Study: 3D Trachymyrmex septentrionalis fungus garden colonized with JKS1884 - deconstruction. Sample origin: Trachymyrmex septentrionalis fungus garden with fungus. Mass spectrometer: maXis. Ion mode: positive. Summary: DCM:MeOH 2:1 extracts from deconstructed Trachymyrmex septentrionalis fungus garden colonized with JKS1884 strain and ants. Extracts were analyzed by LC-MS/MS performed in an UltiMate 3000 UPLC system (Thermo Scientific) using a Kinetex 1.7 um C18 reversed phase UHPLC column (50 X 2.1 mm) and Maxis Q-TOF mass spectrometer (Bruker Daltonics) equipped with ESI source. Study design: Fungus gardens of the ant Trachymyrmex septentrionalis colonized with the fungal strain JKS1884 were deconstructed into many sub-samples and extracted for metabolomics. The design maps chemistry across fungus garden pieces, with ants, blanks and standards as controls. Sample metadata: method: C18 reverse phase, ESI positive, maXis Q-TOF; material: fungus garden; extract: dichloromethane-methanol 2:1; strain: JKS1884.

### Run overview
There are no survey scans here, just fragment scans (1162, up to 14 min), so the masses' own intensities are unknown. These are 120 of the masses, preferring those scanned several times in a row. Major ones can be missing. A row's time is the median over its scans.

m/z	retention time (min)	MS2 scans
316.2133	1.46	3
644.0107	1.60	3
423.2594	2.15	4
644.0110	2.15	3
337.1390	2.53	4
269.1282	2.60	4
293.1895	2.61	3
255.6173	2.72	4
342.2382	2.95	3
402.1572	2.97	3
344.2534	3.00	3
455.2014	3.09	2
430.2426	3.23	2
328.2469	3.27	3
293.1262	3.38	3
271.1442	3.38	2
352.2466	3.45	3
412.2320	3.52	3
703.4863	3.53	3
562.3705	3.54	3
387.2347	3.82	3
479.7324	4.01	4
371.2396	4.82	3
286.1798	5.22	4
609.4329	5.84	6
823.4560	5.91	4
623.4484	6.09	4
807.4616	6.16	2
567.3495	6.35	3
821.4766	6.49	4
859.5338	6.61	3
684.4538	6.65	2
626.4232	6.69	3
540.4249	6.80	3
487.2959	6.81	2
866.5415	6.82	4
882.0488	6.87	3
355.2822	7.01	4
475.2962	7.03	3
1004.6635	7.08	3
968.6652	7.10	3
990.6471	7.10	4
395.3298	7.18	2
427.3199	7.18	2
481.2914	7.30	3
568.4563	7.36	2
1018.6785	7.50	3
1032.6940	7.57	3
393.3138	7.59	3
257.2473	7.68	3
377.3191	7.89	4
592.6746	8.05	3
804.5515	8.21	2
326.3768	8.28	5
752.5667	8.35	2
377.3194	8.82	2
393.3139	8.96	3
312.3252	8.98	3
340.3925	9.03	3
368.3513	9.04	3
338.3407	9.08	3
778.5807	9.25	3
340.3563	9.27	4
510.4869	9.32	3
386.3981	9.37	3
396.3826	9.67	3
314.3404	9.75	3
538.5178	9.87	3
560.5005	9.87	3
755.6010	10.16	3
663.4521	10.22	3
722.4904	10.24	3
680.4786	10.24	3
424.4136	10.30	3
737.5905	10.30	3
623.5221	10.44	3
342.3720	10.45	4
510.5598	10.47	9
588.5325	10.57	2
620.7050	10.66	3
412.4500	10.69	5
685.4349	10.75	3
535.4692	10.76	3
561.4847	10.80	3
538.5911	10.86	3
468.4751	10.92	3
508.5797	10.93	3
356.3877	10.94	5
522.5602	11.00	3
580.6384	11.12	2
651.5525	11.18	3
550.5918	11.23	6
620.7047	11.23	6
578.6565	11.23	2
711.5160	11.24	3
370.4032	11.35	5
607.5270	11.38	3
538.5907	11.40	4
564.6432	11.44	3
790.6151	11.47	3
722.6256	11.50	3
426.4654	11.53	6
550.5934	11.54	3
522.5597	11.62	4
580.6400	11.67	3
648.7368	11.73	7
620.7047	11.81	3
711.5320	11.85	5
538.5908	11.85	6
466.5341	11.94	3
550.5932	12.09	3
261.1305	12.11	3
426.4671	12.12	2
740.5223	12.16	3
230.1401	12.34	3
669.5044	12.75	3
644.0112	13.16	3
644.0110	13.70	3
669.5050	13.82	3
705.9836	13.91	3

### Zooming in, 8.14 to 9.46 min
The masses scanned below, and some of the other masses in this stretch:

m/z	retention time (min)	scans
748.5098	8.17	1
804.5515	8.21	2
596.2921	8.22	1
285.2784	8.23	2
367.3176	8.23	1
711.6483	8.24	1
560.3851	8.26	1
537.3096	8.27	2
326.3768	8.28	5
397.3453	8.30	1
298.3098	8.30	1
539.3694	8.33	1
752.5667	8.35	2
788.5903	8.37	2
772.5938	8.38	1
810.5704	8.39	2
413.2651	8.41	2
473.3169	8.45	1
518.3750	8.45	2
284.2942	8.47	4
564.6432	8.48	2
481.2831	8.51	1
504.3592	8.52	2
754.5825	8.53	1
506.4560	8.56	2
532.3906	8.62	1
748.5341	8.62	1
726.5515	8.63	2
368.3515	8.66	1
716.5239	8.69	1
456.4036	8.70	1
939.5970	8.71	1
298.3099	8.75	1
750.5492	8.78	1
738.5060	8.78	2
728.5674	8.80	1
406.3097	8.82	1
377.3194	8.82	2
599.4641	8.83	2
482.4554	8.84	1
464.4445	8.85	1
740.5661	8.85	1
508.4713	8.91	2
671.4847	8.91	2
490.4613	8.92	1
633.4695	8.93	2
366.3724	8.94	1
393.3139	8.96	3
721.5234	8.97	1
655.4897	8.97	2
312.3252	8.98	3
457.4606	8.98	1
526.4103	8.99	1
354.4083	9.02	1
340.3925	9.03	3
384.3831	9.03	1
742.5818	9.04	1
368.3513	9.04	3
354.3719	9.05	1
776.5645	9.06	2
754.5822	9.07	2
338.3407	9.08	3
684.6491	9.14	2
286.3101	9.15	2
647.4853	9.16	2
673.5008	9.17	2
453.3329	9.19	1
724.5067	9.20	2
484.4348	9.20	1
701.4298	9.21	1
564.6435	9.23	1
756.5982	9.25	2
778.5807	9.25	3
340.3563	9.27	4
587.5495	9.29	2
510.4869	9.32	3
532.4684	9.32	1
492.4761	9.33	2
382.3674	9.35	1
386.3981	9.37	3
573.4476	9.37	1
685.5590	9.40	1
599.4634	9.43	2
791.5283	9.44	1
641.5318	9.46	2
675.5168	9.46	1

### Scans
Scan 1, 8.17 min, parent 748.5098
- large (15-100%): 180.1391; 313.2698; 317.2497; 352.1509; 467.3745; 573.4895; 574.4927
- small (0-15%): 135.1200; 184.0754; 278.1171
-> Likely formula C39H74NO10P ([M+H]+, ion C39H75NO10P+). (p = 0.76). Class: Glycerophospholipids.
Peak formulas, by exact mass:
  180.1391 = C11H18NO+
  184.0754 = C12H10NO+
  278.1171 = C18H16NO2+
  352.1509 = C14H27NO7P+
  467.3745 = C28H51O5+
  573.4895 = C37H65O4+

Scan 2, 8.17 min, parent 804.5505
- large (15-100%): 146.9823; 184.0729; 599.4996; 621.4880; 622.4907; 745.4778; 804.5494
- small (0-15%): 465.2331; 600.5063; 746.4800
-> Tentatively the lipid PC 36:4 (C44H80NO8P, [M+Na]+). (p = 0.59).
Peak formulas, by exact mass:
  146.9823 = C2H5NaO4P+
  599.4996 = C37H68NaO4+
  600.5063 = C33H72NNaO4P+
  745.4778 = C41H71NaO8P+ loss of C3H9N
  804.5494 = C44H80NNaO8P+ (precursor)

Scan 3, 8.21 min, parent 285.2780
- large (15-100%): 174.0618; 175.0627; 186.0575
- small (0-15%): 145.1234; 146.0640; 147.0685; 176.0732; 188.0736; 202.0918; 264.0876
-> Best ion formula, uncertain: C18H37O2+. A better scan would help confirm this. Much of the strong signal is not assigned to this ion.

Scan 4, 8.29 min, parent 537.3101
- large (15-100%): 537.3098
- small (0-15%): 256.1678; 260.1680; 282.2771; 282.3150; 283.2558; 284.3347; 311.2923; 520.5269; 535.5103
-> Best ion formula, uncertain: C31H47NaO4P+. This ion alone may not settle the call.

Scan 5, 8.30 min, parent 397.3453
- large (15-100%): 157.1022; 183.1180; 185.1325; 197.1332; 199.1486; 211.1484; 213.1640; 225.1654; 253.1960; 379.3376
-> Ion formula C28H45O+; adduct and structure open. (p = 1.00). Class: Steroids and steroid derivatives.
Peak formulas, by exact mass:
  157.1022 = C12H13+
  185.1325 = C14H17+
  197.1332 = C15H17+
  199.1486 = C15H19+ loss of C13H26O
  211.1484 = C16H19+ loss of C12H26O
  213.1640 = C16H21+ loss of C12H24O
  253.1960 = C19H25+ loss of C9H20O
  379.3376 = C28H43+ loss of H2O

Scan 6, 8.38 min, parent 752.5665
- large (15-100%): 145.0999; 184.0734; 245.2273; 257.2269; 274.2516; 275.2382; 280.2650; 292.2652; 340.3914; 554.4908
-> No formula scored well. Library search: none.

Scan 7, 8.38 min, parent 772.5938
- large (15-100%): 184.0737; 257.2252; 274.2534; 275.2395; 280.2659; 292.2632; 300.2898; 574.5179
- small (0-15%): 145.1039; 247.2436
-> No formula scored well. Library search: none.

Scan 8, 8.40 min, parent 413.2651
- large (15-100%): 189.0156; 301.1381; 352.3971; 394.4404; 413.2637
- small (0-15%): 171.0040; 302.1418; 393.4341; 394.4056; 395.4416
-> Ion formula C24H38NaO4+; adduct and structure open.

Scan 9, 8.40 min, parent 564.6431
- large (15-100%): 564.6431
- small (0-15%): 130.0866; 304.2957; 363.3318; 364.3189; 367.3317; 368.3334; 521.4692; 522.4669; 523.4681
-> Best ion formula, uncertain: C39H82N+.

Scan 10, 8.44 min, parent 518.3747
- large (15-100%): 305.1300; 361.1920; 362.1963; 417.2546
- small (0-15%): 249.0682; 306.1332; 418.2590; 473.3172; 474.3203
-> Neutral losses: C2H7N to 473.3172. Tentative formulas, best first: C31H53NO3P+, score 0.16. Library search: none.

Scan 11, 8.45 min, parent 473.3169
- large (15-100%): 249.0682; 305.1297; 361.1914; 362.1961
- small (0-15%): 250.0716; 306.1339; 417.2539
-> Likely formula C29H45O3P ([M+H]+, ion C29H46O3P+). (p = 0.94).
Peak formulas, by exact mass:
  249.0682 = C13H14O3P+
  305.1297 = C17H22O3P+ loss of C12H24
  361.1914 = C21H30O3P+ loss of C8H16
  417.2539 = C25H38O3P+ loss of C4H8
Possible structures for C29H45O3P [M+H]+ (probability):
  0.25 CC(C)(C)c1ccc(OP(C)(=O)Oc2ccc(C(C)(C)C)cc2C(C)(C)C)c(C(C)(C)C)c1
  0.14 bis(2,4-ditert-butylphenyl) methyl phosphite, COP(Oc1ccc(C(C)(C)C)cc1C(C)(C)C)Oc1ccc(C(C)(C)C)cc1C(C)(C)C
  0.11 Cc1cc(C(C)(C)C)c(OP(O)Oc2ccc(C(C)(C)C)cc2C(C)(C)C)c(C(C)(C)C)c1
  0.50 not listed

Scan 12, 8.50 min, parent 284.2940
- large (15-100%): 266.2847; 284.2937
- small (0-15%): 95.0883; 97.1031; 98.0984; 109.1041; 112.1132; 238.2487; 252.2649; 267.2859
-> Best ion formula, uncertain: C18H38NO+. A better scan would help confirm this. (p = 0.84).
Peak formulas, by exact mass:
  266.2847 = C18H36N+ loss of H2O
  284.2937 = C18H38NO+ (precursor)

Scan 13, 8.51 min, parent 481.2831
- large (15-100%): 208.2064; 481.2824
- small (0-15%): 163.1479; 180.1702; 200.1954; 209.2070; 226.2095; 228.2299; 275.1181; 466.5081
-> Ion formula C28H43NaO3P+; adduct and structure open. This ion alone may not settle the call.

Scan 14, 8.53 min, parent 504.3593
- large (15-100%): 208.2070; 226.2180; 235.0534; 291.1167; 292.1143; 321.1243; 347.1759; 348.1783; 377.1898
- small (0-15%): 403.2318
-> Best ion formula, uncertain: C30H51NO3P+. A better scan would help confirm this.

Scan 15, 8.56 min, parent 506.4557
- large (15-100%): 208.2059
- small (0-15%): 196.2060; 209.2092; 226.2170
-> Tentatively the lipid Cer 32:3;O2 (C32H59NO3, [M+H]+). (p = 0.59).
Peak formulas, by exact mass:
  196.2060 = C13H26N+
  208.2059 = C14H26N+
  226.2170 = C14H28NO+

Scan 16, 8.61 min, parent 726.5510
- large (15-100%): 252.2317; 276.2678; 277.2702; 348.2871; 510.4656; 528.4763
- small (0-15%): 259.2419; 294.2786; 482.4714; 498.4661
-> Lipid HexCer 35:3;O3 (C41H75NO9, [M+H]+); chains and positions are not fixed. (p = 0.90).
Peak formulas, by exact mass:
  252.2317 = C16H30NO+
  259.2419 = C19H31+
  276.2678 = C19H34N+
  294.2786 = C19H36NO+
  482.4714 = C34H60N+
  498.4661 = C34H60NO+
  528.4763 = C35H62NO2+ loss of C6H14O7

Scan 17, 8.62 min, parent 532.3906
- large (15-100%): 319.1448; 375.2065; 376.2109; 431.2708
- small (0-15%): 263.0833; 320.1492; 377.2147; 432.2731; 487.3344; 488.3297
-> Ion formula C32H55NO3P+; adduct and structure open. (p = 0.98). Class: Benzene and substituted derivatives.
Peak formulas, by exact mass:
  263.0833 = C14H16O3P+
  319.1448 = C18H24O3P+
  375.2065 = C22H32O3P+ loss of C10H23N
  431.2708 = C26H40O3P+ loss of C6H15N
  487.3344 = C30H48O3P+ loss of C2H7N

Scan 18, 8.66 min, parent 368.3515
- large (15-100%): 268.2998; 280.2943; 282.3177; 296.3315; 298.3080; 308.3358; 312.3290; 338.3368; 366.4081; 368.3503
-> Best ion formula, uncertain: C23H46NO2+. A better scan would help confirm this.

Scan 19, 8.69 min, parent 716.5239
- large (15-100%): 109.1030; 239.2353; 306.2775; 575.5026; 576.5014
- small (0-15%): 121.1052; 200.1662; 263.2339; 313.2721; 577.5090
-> PE 34:2, C39H74NO8P, [M+H]+; phosphatidylethanolamine by its class-specific fragments. Sum composition; the individual chains are not resolved.
Peak formulas, by exact mass:
  306.2775 = C20H36NO+
  313.2721 = C19H37O3+
  575.5026 = C37H67O4+ loss of C2H8NO4P
  576.5014 = C36H66NO4+ loss of C3H9O4P

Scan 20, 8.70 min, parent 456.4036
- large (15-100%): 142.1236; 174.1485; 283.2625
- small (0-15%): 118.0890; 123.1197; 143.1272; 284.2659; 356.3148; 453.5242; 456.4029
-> Best ion formula, uncertain: C27H54NO4+. A better scan would help confirm this. (p = 0.82).
Peak formulas, by exact mass:
  142.1236 = C8H16NO+
  174.1485 = C9H20NO2+
  283.2625 = C18H35O2+ loss of C9H19NO2
  356.3148 = C21H42NO3+ loss of C6H12O
  456.4029 = C27H54NO4+ (precursor)

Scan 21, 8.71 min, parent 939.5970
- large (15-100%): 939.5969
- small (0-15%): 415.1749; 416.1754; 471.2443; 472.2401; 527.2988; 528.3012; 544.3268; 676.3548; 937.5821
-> Best ion formula, uncertain: C56H84NaO10+. This ion alone may not settle the call.

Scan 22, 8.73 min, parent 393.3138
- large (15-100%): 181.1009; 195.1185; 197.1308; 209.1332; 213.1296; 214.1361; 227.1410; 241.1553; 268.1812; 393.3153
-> No formula scored well. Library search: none.

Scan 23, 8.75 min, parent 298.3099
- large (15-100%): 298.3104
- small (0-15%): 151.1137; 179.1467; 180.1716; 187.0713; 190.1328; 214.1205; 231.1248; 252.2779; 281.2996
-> Ion formula C19H40NO+; adduct and structure open.

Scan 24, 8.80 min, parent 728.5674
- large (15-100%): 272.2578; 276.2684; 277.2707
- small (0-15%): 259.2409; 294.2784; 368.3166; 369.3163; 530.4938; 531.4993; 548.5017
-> Lipid HexCer 35:2;O3 (C41H77NO9, [M+H]+); chains and positions are not fixed. (p = 0.96).
Peak formulas, by exact mass:
  259.2409 = C19H31+
  272.2578 = C16H34NO2+
  276.2684 = C19H34N+
  294.2784 = C19H36NO+
  368.3166 = C22H42NO3+
  530.4938 = C35H64NO2+ loss of C6H14O7
  548.5017 = C35H66NO3+ loss of C6H12O6

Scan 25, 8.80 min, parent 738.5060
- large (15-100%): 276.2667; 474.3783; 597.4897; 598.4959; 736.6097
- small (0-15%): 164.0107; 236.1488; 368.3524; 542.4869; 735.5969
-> [M+H]+ of PE 36:5, C41H72NO8P (rule-based lipid annotation).
Peak formulas, by exact mass:
  164.0107 = C4H7NO4P+
  236.1488 = C10H22NO5+
  368.3524 = C23H46NO2+
  597.4897 = C39H65O4+ loss of C2H8NO4P

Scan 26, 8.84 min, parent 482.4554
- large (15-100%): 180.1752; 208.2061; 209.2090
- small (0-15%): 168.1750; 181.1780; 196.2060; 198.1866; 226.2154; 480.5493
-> Tentatively the lipid Cer 30:1;O2 (C30H59NO3, [M+H]+). (p = 0.64).
Peak formulas, by exact mass:
  168.1750 = C11H22N+
  180.1752 = C12H22N+
  196.2060 = C13H26N+
  208.2061 = C14H26N+
  226.2154 = C14H28NO+

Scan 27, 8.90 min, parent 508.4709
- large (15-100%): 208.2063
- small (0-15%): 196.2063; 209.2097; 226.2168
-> Tentatively the lipid Cer 32:2;O2 (C32H61NO3, [M+H]+). (p = 0.59).
Peak formulas, by exact mass:
  196.2063 = C13H26N+
  208.2063 = C14H26N+
  226.2168 = C14H28NO+

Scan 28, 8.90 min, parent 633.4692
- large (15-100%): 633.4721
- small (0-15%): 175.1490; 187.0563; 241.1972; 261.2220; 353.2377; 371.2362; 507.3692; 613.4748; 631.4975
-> No formula scored well. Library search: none.

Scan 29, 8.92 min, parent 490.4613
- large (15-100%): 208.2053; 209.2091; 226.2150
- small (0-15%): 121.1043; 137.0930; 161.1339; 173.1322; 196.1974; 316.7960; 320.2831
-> Comes out with scan 27, and together they fit one molecule, C32H61NO3, as [M+H]+ there and [M+H-H2O]+ here. So this ion is probably C32H60NO2+.
Peak formulas, by exact mass:
  173.1322 = C13H17+
  208.2053 = C14H26N+

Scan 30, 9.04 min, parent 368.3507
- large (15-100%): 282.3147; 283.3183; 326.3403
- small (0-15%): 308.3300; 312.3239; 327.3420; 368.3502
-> Ion formula C23H46NO2+; adduct and structure open. (p = 0.99).
Peak formulas, by exact mass:
  282.3147 = C19H40N+ loss of C4H6O2
  308.3300 = C21H42N+ loss of C2H4O2
  326.3403 = C21H44NO+ loss of C2H2O
  368.3502 = C23H46NO2+ (precursor)

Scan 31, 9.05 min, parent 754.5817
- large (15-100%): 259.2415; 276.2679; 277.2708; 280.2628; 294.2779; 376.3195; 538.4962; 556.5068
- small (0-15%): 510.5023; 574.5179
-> Likely formula C43H79NO9 ([M+H]+, ion C43H80NO9+). (p = 0.99).
Peak formulas, by exact mass:
  259.2415 = C19H31+
  276.2679 = C19H34N+
  280.2628 = C18H34NO+
  294.2779 = C19H36NO+
  376.3195 = C24H42NO2+
  510.5023 = C36H64N+
  556.5068 = C37H66NO2+ loss of C6H14O7
  574.5179 = C37H68NO3+ loss of C6H12O6

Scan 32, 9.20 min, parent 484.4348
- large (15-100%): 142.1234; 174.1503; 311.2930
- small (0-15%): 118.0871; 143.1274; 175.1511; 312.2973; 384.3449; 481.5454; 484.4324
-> Ion formula C29H58NO4+; adduct and structure open. (p = 0.92). Class: Fatty Acyls. A better scan would help confirm this.
Peak formulas, by exact mass:
  142.1234 = C8H16NO+
  311.2930 = C20H39O2+ loss of C9H19NO2
  484.4324 = C29H58NO4+ (precursor)

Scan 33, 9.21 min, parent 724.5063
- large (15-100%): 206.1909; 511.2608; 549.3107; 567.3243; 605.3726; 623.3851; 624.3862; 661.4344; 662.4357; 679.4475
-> Neutral losses: C2H7N to 679.4475. No formula scored well. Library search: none.

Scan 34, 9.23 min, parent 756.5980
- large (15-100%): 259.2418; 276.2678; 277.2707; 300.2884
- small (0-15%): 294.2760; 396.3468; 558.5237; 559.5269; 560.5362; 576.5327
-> Likely formula C43H81NO9 ([M+H]+, ion C43H82NO9+). (p = 1.00).
Peak formulas, by exact mass:
  259.2418 = C19H31+
  276.2678 = C19H34N+
  300.2884 = C18H38NO2+
  396.3468 = C24H46NO3+
  558.5237 = C37H68NO2+ loss of C6H14O7
  576.5327 = C37H70NO3+ loss of C6H12O6

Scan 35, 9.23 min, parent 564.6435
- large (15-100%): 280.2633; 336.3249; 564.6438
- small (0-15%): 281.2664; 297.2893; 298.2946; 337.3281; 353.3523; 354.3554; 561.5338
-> Best ion formula, uncertain: C39H82N+.

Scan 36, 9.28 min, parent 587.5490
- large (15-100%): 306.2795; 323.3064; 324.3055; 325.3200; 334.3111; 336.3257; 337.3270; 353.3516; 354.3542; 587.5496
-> Likely formula C38H70N2O2 ([M+H]+, ion C38H71N2O2+). (p = 0.77).
Peak formulas, by exact mass:
  306.2795 = C20H36NO+
  323.3064 = C20H39N2O+
  325.3200 = C20H41N2O+
  334.3111 = C22H40NO+
  336.3257 = C22H42NO+
  353.3516 = C22H45N2O+
  587.5496 = C38H71N2O2+ (precursor)

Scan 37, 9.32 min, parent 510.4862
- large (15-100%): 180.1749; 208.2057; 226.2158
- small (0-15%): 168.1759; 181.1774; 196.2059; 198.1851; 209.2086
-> Likely the lipid Cer 32:1;O2 (C32H63NO3, [M+H]+). (p = 0.72).
Peak formulas, by exact mass:
  180.1749 = C12H22N+
  196.2059 = C13H26N+
  198.1851 = C12H24NO+
  208.2057 = C14H26N+
  226.2158 = C14H28NO+

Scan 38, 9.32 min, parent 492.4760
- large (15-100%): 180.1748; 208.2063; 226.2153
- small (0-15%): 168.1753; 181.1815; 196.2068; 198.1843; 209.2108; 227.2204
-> Tentatively the lipid Cer 32:1;O2 (C32H63NO3, [M+H-H2O]+). (p = 0.65).
Peak formulas, by exact mass:
  168.1753 = C11H22N+
  180.1748 = C12H22N+
  196.2068 = C13H26N+
  198.1843 = C12H24NO+
  208.2063 = C14H26N+
  226.2153 = C14H28NO+

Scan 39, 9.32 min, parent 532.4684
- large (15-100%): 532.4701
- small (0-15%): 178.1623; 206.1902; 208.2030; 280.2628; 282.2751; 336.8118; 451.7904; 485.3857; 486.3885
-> Comes out with scan 37, and together they fit one molecule, C32H63NO3, as [M+H]+ there and [M+Na]+ here. That would make the ion C32H63NNaO3+.

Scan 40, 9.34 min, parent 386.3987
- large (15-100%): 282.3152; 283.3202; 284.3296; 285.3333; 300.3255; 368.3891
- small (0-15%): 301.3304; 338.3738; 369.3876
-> Best ion formula, uncertain: C24H52NO2+. This ion alone may not settle the call. (p = 0.85).
Peak formulas, by exact mass:
  282.3152 = C19H40N+ loss of C5H12O2
  284.3296 = C19H42N+ loss of C5H10O2
  300.3255 = C19H42NO+ loss of C5H10O
  368.3891 = C24H50NO+ loss of H2O

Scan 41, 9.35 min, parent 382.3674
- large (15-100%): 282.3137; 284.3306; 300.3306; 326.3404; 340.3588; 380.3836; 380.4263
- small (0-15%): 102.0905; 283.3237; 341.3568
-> Ion formula C24H48NO2+; adduct and structure open. A better scan would help confirm this. (p = 0.97).
Peak formulas, by exact mass:
  102.0905 = C5H12NO+
  284.3306 = C19H42N+ loss of C5H6O2
  326.3404 = C21H44NO+ loss of C3H4O
  340.3588 = C22H46NO+ loss of C2H2O

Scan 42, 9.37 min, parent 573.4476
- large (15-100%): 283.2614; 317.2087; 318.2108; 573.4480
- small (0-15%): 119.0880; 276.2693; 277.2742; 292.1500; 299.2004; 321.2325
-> Best ion formula, uncertain: C36H61O5+. A better scan would help confirm this.

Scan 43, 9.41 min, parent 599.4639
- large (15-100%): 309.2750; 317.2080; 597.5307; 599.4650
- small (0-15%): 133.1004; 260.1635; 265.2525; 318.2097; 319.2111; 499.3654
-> Best ion formula, uncertain: C38H63O5+. A better scan would help confirm this.

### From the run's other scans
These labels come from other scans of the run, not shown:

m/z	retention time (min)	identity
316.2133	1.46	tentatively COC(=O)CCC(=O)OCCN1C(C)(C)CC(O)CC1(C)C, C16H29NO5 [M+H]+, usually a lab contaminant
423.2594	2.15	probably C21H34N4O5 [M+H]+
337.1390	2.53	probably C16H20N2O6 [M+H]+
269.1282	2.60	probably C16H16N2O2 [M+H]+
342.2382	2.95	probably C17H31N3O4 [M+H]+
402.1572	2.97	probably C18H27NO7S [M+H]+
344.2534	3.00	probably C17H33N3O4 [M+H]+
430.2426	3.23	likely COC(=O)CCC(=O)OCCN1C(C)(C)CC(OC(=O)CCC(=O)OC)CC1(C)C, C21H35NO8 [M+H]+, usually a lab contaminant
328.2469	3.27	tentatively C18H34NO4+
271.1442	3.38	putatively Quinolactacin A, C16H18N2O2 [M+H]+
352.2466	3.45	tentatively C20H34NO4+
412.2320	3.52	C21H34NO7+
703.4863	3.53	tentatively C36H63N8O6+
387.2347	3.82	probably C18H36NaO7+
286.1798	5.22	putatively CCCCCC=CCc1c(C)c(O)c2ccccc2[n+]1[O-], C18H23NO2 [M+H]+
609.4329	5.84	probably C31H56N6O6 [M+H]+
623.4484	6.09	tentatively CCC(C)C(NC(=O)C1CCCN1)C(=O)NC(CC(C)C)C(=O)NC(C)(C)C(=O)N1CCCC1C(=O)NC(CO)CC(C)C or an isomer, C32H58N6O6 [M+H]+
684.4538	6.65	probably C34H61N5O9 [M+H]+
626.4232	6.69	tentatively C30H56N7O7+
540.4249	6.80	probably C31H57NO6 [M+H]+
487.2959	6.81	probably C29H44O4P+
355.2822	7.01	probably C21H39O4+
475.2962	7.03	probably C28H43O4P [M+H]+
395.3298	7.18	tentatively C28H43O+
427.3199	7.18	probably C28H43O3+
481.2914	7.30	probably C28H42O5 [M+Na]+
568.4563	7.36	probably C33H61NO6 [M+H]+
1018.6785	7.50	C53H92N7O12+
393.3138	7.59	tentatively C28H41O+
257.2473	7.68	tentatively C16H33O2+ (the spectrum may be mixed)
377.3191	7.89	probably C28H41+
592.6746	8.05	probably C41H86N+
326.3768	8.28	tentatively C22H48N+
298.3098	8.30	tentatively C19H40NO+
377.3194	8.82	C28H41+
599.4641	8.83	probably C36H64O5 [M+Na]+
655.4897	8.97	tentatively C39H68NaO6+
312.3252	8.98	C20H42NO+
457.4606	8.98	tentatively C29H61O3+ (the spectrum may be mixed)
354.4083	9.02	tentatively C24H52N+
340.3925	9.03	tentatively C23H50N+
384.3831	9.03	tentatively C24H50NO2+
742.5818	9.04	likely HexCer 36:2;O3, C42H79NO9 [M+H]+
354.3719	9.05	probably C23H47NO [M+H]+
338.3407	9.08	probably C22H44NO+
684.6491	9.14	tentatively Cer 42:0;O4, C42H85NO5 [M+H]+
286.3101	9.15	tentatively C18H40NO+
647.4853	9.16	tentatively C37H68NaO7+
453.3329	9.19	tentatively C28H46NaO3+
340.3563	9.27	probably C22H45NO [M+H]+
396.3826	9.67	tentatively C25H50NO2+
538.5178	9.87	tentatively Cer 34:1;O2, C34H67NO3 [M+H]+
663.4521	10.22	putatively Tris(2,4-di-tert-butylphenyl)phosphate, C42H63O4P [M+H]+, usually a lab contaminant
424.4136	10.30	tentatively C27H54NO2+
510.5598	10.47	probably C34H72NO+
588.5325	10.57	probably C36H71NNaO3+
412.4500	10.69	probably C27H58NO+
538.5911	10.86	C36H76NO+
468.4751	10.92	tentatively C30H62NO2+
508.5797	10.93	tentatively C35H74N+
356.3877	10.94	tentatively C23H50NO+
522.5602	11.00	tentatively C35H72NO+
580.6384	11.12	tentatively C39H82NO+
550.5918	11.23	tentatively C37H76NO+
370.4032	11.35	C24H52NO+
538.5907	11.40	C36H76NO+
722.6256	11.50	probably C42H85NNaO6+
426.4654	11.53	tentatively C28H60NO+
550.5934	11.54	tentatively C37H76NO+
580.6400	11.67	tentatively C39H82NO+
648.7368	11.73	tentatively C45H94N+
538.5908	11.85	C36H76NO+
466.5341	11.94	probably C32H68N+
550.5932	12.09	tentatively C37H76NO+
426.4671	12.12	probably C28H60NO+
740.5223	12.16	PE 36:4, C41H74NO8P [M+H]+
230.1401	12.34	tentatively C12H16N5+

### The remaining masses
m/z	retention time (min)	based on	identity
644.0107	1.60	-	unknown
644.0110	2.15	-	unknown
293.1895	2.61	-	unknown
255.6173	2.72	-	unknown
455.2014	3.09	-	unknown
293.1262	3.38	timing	probably [M+Na]+ of the molecule that gives 271.1442 (putatively Quinolactacin A)
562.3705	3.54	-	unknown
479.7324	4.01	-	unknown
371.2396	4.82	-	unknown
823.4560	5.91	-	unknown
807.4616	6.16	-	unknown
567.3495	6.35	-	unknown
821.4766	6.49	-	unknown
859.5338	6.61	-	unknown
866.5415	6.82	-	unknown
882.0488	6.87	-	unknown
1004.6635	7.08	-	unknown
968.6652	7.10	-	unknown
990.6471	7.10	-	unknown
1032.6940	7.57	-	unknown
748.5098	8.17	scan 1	probably C39H74NO10P [M+H]+
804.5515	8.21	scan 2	tentatively PC 36:4, C44H80NO8P [M+Na]+
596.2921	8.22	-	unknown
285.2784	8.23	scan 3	tentatively C18H37O2+ (the spectrum may be mixed)
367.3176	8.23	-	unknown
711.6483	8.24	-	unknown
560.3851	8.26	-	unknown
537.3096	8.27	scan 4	tentatively C31H47NaO4P+
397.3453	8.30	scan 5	C28H45O+
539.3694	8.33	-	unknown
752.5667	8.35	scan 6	unknown
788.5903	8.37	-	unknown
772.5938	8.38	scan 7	unknown
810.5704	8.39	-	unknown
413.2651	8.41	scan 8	probably C24H38NaO4+
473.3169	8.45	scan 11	probably C29H45O3P [M+H]+
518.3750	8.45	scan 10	unknown
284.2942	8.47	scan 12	tentatively C18H38NO+
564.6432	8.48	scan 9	tentatively C39H82N+
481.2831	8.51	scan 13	probably C28H43NaO3P+
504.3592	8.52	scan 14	tentatively C30H51NO3P+
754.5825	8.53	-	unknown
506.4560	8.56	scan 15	tentatively Cer 32:3;O2, C32H59NO3 [M+H]+
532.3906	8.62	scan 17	C32H55NO3P+
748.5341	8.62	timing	probably [M+Na]+ of the molecule that gives 726.5515 (HexCer 35:3;O3)
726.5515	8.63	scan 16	HexCer 35:3;O3, C41H75NO9 [M+H]+
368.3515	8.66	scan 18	tentatively C23H46NO2+
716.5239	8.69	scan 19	PE 34:2, C39H74NO8P [M+H]+
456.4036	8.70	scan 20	tentatively C27H54NO4+
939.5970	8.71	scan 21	tentatively C56H84NaO10+
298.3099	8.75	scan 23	probably C19H40NO+
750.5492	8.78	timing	probably [M+Na]+ of the molecule that gives 728.5674 (HexCer 35:2;O3)
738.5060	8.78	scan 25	PE 36:5, C41H72NO8P [M+H]+
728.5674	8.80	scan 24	HexCer 35:2;O3, C41H77NO9 [M+H]+
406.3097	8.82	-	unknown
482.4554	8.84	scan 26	tentatively Cer 30:1;O2, C30H59NO3 [M+H]+
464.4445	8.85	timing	probably [M+H-H2O]+ of the molecule that gives 482.4554 (tentatively Cer 30:1;O2)
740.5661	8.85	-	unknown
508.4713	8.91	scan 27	tentatively Cer 32:2;O2, C32H61NO3 [M+H]+
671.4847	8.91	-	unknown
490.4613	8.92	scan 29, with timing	probably [M+H-H2O]+ of the molecule that gives 508.4713 (tentatively Cer 32:2;O2)
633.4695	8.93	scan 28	unknown
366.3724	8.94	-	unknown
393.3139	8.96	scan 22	unknown
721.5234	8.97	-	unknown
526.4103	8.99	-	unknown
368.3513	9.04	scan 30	C23H46NO2+
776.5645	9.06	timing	probably [M+Na]+ of the molecule that gives 754.5822 (C43H79NO9)
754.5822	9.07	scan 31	probably C43H79NO9 [M+H]+
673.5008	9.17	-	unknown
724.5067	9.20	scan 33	unknown
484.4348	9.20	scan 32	probably C29H58NO4+
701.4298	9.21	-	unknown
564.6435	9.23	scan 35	tentatively C39H82N+
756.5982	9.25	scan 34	probably C43H81NO9 [M+H]+
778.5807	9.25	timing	probably [M+Na]+ of the molecule that gives 756.5982 (C43H81NO9)
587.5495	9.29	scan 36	probably C38H70N2O2 [M+H]+
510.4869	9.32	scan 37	likely Cer 32:1;O2, C32H63NO3 [M+H]+
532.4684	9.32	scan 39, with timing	probably [M+Na]+ of the molecule that gives 510.4869 (likely Cer 32:1;O2)
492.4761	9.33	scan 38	tentatively Cer 32:1;O2, C32H63NO3 [M+H-H2O]+
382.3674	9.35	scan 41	probably C24H48NO2+
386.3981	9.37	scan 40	tentatively C24H52NO2+
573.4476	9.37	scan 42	tentatively C36H61O5+
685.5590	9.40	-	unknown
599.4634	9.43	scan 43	tentatively C38H63O5+
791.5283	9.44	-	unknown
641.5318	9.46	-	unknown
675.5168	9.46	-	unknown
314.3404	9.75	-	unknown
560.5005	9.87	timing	probably [M+Na]+ of the molecule that gives 538.5178 (tentatively Cer 34:1;O2)
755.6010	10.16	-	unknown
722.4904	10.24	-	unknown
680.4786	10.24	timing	probably [M+NH4]+ of the molecule that gives 663.4521 (putatively Tris(2,4-di-tert-butylphenyl)phosphate), usually a lab contaminant
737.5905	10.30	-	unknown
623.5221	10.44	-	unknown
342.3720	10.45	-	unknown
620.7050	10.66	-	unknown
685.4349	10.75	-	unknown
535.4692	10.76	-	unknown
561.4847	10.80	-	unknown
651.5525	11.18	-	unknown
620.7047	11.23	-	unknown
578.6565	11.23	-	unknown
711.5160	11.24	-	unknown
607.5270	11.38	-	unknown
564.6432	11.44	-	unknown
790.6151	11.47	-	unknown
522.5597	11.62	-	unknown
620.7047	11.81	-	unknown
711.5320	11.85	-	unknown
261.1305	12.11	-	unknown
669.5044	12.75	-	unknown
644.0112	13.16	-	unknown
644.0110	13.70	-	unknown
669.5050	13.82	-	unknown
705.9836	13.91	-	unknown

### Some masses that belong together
- At 3.38 min, 2 masses probably come from one molecule, putatively Quinolactacin A (C16H18N2O2): 271.1442 [M+H]+ and 293.1262 [M+Na]+.
- At 8.63 min, 2 masses probably come from one molecule, HexCer 35:3;O3 (C41H75NO9): 726.5515 [M+H]+ and 748.5341 [M+Na]+.
- At 8.80 min, 2 masses probably come from one molecule, HexCer 35:2;O3 (C41H77NO9): 728.5674 [M+H]+ and 750.5492 [M+Na]+.
- At 8.84 min, 2 masses probably come from one molecule, tentatively Cer 30:1;O2 (C30H59NO3): 482.4554 [M+H]+ and 464.4445 [M+H-H2O]+.
- At 8.91 min, 2 masses probably come from one molecule, tentatively Cer 32:2;O2 (C32H61NO3): 508.4713 [M+H]+ and 490.4613 [M+H-H2O]+.
- At 9.07 min, 2 masses probably come from one molecule, C43H79NO9: 754.5822 [M+H]+ and 776.5645 [M+Na]+.
- At 9.25 min, 2 masses probably come from one molecule, C43H81NO9: 756.5982 [M+H]+ and 778.5807 [M+Na]+.
- At 9.32 min, 2 masses probably come from one molecule, likely Cer 32:1;O2 (C32H63NO3): 510.4869 [M+H]+ and 532.4684 [M+Na]+.
- At 9.87 min, 2 masses probably come from one molecule, tentatively Cer 34:1;O2 (C34H67NO3): 538.5178 [M+H]+ and 560.5005 [M+Na]+.
- At 10.22 min, 2 masses probably come from one molecule, putatively Tris(2,4-di-tert-butylphenyl)phosphate (C42H63O4P), usually a lab contaminant: 663.4521 [M+H]+ and 680.4786 [M+NH4]+.